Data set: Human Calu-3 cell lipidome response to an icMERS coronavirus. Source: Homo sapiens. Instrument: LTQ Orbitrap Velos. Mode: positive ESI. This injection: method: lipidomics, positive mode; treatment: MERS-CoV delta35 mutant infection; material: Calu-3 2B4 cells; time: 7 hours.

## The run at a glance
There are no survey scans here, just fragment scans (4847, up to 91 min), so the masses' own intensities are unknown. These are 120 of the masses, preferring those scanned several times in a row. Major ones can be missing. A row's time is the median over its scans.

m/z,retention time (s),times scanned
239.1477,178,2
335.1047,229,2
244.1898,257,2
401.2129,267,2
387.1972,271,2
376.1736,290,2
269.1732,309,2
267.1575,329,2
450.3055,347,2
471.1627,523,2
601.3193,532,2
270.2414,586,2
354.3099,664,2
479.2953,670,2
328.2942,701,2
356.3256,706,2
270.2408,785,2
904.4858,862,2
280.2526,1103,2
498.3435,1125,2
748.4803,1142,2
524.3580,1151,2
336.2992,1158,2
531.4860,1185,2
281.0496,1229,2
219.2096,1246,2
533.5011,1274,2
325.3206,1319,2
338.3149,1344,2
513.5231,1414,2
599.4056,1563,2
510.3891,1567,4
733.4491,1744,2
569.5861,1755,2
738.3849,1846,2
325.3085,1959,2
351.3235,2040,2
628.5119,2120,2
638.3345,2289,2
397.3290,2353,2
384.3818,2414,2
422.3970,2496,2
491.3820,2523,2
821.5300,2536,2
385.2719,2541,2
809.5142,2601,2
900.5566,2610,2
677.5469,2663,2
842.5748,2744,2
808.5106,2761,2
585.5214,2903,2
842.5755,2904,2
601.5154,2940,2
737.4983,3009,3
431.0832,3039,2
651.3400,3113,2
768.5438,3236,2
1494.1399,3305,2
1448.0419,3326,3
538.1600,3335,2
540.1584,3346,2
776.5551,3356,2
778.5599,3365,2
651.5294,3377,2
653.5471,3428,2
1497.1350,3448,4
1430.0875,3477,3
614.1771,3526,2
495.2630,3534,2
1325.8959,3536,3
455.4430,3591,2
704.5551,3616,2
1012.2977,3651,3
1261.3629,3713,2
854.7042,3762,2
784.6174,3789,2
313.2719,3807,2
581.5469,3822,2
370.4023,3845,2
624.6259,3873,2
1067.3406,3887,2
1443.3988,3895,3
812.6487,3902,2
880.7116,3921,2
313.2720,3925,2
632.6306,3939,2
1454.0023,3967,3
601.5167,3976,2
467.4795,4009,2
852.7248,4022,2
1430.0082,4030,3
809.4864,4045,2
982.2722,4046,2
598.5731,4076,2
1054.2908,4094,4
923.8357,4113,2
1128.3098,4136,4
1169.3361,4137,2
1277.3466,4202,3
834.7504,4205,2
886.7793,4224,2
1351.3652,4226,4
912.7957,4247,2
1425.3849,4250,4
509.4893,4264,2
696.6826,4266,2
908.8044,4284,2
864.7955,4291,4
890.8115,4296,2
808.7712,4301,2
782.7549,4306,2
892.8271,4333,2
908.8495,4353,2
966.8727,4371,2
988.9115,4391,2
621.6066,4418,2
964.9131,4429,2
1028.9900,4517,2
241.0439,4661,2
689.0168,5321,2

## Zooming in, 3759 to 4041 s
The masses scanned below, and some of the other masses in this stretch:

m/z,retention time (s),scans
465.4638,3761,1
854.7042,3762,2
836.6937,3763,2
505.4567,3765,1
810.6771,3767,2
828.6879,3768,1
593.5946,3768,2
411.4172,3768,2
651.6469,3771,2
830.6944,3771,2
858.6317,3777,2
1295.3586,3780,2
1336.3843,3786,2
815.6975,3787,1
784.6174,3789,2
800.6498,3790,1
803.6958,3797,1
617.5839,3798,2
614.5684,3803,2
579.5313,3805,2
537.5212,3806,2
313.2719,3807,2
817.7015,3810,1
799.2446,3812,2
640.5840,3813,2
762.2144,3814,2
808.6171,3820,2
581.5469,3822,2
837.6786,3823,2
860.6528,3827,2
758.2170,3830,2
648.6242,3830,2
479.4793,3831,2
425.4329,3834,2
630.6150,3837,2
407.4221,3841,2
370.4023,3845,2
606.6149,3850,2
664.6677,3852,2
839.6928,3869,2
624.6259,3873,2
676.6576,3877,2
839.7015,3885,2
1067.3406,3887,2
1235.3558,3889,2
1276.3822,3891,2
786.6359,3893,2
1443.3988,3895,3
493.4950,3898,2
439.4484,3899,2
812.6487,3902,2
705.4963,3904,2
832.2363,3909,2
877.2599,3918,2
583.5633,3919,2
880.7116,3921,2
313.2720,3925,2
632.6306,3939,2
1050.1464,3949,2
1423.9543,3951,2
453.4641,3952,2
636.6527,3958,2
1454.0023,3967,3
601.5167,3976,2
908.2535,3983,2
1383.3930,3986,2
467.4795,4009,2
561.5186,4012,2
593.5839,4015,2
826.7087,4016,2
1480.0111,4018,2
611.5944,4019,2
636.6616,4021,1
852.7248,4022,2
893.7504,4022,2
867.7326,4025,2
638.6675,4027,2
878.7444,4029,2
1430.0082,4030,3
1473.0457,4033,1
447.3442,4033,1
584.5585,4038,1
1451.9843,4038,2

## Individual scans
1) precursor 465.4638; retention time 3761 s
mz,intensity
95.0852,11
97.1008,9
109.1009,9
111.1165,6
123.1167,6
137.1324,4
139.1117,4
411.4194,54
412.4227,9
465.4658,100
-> Tentative composition C31H61O2+. This ion alone may not settle the call.
Peak formulas, by exact mass:
  95.0852: C7H11+
  97.1008: C7H13+
  109.1009: C8H13+
  111.1165: C8H15+
  123.1167: C9H15+
  137.1324: C10H17+
  139.1117: C9H15O+
  411.4194: C27H55O2+ (loss of C4H6)
  465.4658: precursor

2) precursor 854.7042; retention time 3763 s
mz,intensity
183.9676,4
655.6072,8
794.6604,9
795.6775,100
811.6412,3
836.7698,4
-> Tentative composition C50H96NO9+. This ion alone may not settle the call.

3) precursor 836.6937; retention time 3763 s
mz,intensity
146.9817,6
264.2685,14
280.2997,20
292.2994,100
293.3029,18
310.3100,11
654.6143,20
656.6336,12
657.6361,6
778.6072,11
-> A weak lead: HexCer 44:3;O2, C50H93NO8, [M+H]+.
Peak formulas, by exact mass:
  264.2685: C18H34N+
  280.2997: C19H38N+
  292.2994: C20H38N+
  310.3100: C20H40NO+
  656.6336: C44H82NO2+
  657.6361: C41H85O5+

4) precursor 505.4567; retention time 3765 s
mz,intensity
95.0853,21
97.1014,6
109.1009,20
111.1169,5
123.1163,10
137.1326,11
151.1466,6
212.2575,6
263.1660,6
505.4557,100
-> Likely formula C31H62O3 ([M+Na]+, ion C31H62NaO3+). This ion alone may not settle the call.
Peak formulas, by exact mass:
  95.0853: C7H11+
  97.1014: C7H13+
  109.1009: C8H13+
  111.1169: C8H15+
  123.1163: C9H15+
  137.1326: C10H17+
  505.4557: precursor

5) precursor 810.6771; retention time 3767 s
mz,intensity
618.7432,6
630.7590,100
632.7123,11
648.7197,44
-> Composition C48H92NO8+; not identified further. A better scan would help confirm this. Much of the strong signal is not assigned to this ion.

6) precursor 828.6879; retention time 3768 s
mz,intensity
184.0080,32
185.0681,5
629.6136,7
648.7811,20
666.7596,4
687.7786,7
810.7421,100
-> Tentative composition C48H94NO9+. A better scan would help confirm this. Much of the strong signal is not assigned to this ion.

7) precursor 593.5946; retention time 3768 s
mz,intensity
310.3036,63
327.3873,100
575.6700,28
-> Likely formula C38H76N2O2 ([M+H]+, ion C38H77N2O2+).

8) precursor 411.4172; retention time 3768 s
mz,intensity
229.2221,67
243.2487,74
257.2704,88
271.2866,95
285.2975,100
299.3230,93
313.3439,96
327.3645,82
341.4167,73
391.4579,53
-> Tentative composition C27H55O2+. A better scan would help confirm this. Much of the strong signal is not assigned to this ion.

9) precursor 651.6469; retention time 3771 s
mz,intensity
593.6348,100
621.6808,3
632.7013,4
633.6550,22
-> Reads as inorganic or metal-containing ion.

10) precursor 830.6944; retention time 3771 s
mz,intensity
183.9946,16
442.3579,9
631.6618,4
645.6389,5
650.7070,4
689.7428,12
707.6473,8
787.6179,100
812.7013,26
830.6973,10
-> Composition C48H97NO7P+; not identified further. A better scan would help confirm this. Much of the strong signal is not assigned to this ion.

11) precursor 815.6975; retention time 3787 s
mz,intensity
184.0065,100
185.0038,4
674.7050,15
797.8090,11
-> Tentative composition C47H96N2O6P+. A better scan would help confirm this.

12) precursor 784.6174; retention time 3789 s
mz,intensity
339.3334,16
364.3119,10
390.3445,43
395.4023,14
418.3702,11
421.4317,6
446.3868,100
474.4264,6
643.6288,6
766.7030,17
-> A weak lead: PE O-40:3, C45H86NO7P, [M+H]+. A better scan would help confirm this.

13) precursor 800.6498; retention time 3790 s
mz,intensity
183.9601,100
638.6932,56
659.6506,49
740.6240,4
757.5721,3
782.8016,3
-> Tentative composition C46H91NO7P+. A better scan would help confirm this.

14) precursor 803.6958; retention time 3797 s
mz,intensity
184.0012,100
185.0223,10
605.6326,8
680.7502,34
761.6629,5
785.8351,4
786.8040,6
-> Probably SM 41:0;O2, C46H95N2O6P, as [M+H]+. A better scan would help confirm this.
Peak formulas, by exact mass:
  184.0012: C3H7NO6P+
  605.6326: C40H81N2O+

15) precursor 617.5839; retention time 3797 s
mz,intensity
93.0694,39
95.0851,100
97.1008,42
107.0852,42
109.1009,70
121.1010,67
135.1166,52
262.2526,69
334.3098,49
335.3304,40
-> Low-mass fragments fit 135.1166 C10H15+, 121.1010 C9H13+, 109.1009 C8H13+, 107.0852 C8H11+, 97.1008 C7H13+, 95.0851 C7H11+, 93.0694 C7H9+. No confident formula. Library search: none.

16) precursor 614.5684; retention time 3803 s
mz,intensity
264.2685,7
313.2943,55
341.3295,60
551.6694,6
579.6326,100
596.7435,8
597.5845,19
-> Tentative composition C37H76NO5+. A better scan would help confirm this. Much of the strong signal is not assigned to this ion.

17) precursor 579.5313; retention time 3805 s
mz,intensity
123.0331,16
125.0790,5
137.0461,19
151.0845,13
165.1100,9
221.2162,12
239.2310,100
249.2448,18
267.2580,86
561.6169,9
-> Composition C37H71O4+; not identified further. A better scan would help confirm this.

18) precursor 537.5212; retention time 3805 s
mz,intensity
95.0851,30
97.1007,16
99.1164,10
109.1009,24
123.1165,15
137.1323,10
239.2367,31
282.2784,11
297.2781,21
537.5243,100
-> Tentative composition C35H69O3+. This ion alone may not settle the call.
Peak formulas, by exact mass:
  95.0851: C7H11+
  97.1007: C7H13+
  99.1164: C7H15+
  109.1009: C8H13+
  123.1165: C9H15+
  137.1323: C10H17+
  239.2367: C16H31O+
  297.2781: C19H37O2+
  537.5243: precursor

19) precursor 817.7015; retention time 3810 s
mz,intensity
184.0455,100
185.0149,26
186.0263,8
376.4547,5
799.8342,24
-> Tentative composition C47H96N2O6P+. What was isolated is the M+2 isotope of that ion.

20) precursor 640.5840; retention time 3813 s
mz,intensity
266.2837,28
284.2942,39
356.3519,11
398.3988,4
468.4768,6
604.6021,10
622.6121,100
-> Composition C39H78NO5+; not identified further. Much of the strong signal is not assigned to this ion.

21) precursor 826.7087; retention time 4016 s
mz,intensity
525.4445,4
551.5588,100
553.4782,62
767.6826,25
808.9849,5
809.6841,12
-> Composition C49H96NO8+; not identified further. A better scan would help confirm this.

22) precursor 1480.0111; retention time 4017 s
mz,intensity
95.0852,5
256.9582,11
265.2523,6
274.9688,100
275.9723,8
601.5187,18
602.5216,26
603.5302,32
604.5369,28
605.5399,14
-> Tentative composition C81H148NaO17P2+. What was isolated is the M+2 isotope of that ion.

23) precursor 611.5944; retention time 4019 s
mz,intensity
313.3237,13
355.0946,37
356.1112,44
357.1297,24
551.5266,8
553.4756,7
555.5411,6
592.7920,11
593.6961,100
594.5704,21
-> Tentative composition C39H79O4+. A better scan would help confirm this.

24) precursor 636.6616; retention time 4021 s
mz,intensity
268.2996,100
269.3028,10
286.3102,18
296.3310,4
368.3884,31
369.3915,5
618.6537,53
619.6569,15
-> [M+H]+ of C42H85NO2; a weak lead is N-[(2S,3R)-3-hydroxyoctadecan-2-yl]tetracosanamide, CCCCCCCCCCCCCCCCCCCCCCCC(=O)NC(C)C(O)CCCCCCCCCCCCCCC or something close to it.
Peak formulas, by exact mass:
  268.2996: C18H38N+
  286.3102: C18H40NO+
  368.3884: C24H50NO+
  618.6537: C42H84NO+ (loss of H2O)

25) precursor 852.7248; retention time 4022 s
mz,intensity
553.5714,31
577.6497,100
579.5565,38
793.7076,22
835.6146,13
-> Tentative composition C51H98NO8+. A better scan would help confirm this.
Peak formulas, by exact mass:
  553.5714: C40H73+

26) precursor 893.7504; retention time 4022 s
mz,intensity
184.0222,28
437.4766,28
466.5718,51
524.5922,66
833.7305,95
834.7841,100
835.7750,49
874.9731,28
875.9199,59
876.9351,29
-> Tentative composition C53H101N2O8+. This ion alone may not settle the call.

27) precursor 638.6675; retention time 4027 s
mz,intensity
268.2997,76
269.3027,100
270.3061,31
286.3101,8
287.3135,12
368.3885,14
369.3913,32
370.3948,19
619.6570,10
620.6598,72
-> Tentative composition C42H86NO2+. What was isolated is the M+2 isotope of that ion.

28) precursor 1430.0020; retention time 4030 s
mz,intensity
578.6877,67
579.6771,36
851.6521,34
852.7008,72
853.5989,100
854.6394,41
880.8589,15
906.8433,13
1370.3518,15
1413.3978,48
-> Tentative composition C79H147O17P2+. This ion alone may not settle the call. Much of the strong signal is not assigned to this ion.

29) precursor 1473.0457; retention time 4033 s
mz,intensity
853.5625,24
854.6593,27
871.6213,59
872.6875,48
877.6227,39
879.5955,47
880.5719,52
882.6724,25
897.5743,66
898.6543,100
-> Tentative composition C81H152NO17P2+. Much of the strong signal is not assigned to this ion.

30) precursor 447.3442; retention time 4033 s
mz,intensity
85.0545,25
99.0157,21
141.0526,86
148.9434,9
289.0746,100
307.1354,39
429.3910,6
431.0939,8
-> Tentative composition C28H47O4+. A better scan would help confirm this. Much of the strong signal is not assigned to this ion.

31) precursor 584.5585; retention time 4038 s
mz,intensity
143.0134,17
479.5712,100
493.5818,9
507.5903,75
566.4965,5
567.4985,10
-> Tentative composition C36H74NO4+. A better scan would help confirm this. Much of the strong signal is not assigned to this ion.

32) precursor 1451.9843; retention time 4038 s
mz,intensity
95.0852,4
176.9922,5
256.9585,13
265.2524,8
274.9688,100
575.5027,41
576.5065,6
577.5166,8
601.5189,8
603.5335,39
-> Likely formula C79H146O17P2 ([M+Na]+, ion C79H146NaO17P2+).
Peak formulas, by exact mass:
  95.0852: C7H11+
  176.9922: C3H7NaO5P+
  256.9585: C3H8NaO8P2+
  265.2524: C18H33O+
  274.9688: C3H10NaO9P2+

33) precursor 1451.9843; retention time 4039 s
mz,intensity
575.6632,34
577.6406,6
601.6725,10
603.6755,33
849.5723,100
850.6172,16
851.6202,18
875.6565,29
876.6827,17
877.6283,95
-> Tentative composition C79H146NaO17P2+. A better scan would help confirm this. Much of the strong signal is not assigned to this ion.

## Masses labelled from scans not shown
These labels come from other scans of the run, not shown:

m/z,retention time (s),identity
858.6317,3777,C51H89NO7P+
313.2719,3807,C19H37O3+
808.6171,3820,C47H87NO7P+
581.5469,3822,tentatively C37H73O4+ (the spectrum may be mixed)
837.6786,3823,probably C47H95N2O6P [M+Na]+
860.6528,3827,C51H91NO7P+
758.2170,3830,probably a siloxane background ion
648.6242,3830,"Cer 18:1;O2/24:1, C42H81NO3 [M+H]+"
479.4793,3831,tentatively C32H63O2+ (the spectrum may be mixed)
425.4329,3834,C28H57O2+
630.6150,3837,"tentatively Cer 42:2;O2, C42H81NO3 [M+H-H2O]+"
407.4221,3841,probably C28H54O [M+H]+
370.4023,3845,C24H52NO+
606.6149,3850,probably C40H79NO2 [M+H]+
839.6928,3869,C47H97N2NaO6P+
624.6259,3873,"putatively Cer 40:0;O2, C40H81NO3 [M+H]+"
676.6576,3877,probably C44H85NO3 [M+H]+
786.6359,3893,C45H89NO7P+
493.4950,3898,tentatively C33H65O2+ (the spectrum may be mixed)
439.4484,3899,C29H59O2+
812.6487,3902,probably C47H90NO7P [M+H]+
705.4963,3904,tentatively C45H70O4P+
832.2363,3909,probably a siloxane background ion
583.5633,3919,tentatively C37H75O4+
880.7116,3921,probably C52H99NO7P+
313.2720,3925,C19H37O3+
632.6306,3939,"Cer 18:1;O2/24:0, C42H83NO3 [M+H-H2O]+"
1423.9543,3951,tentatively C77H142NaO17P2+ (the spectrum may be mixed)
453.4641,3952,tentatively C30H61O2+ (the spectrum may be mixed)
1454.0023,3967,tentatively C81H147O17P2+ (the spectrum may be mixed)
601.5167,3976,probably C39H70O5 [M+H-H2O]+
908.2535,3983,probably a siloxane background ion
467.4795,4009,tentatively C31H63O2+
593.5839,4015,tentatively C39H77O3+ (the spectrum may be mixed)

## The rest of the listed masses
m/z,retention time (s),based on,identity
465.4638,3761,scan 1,tentatively C31H61O2+
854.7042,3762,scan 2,tentatively C50H96NO9+
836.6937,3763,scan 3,"tentatively HexCer 44:3;O2, C50H93NO8 [M+H]+"
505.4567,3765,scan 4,probably C31H62O3 [M+Na]+
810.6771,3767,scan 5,probably C48H92NO8+ (the spectrum may be mixed)
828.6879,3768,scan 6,tentatively C48H94NO9+ (the spectrum may be mixed)
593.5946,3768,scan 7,probably C38H76N2O2 [M+H]+
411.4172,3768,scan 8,tentatively C27H55O2+ (the spectrum may be mixed)
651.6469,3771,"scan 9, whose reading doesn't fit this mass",no label
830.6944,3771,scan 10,probably C48H97NO7P+ (the spectrum may be mixed)
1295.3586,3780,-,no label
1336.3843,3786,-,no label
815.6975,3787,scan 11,tentatively C47H96N2O6P+
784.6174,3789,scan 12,"tentatively PE O-40:3, C45H86NO7P [M+H]+"
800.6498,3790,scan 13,tentatively C46H91NO7P+
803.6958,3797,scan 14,"likely SM 41:0;O2, C46H95N2O6P [M+H]+"
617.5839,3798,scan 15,no label
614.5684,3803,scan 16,tentatively C37H76NO5+ (the spectrum may be mixed)
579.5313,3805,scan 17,probably C37H71O4+
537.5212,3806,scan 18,tentatively C35H69O3+
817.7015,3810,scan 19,perhaps an isotope peak of C47H96N2O6P+
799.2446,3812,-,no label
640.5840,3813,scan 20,probably C39H78NO5+ (the spectrum may be mixed)
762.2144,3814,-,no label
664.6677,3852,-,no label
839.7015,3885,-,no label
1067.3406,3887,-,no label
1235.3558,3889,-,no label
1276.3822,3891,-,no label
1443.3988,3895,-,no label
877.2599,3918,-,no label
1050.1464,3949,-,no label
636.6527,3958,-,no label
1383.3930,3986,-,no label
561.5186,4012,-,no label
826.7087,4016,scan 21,probably C49H96NO8+
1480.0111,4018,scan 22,perhaps an isotope peak of C81H148NaO17P2+
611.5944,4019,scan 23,tentatively C39H79O4+
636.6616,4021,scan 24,"tentatively N-[(2S,3R)-3-hydroxyoctadecan-2-yl]tetracosanamide or an isomer, C42H85NO2 [M+H]+"
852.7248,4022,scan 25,tentatively C51H98NO8+
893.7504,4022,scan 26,tentatively C53H101N2O8+
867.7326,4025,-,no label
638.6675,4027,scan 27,perhaps an isotope peak of C42H86NO2+
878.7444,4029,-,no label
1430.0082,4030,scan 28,tentatively C79H147O17P2+ (the spectrum may be mixed)
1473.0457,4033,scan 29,tentatively C81H152NO17P2+ (the spectrum may be mixed)
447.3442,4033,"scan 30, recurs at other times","tentatively C28H47O4+ (the spectrum may be mixed) (perhaps background, or a peak's tail)"
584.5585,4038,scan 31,tentatively C36H74NO4+ (the spectrum may be mixed)
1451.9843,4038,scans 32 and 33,probably C79H146O17P2 [M+Na]+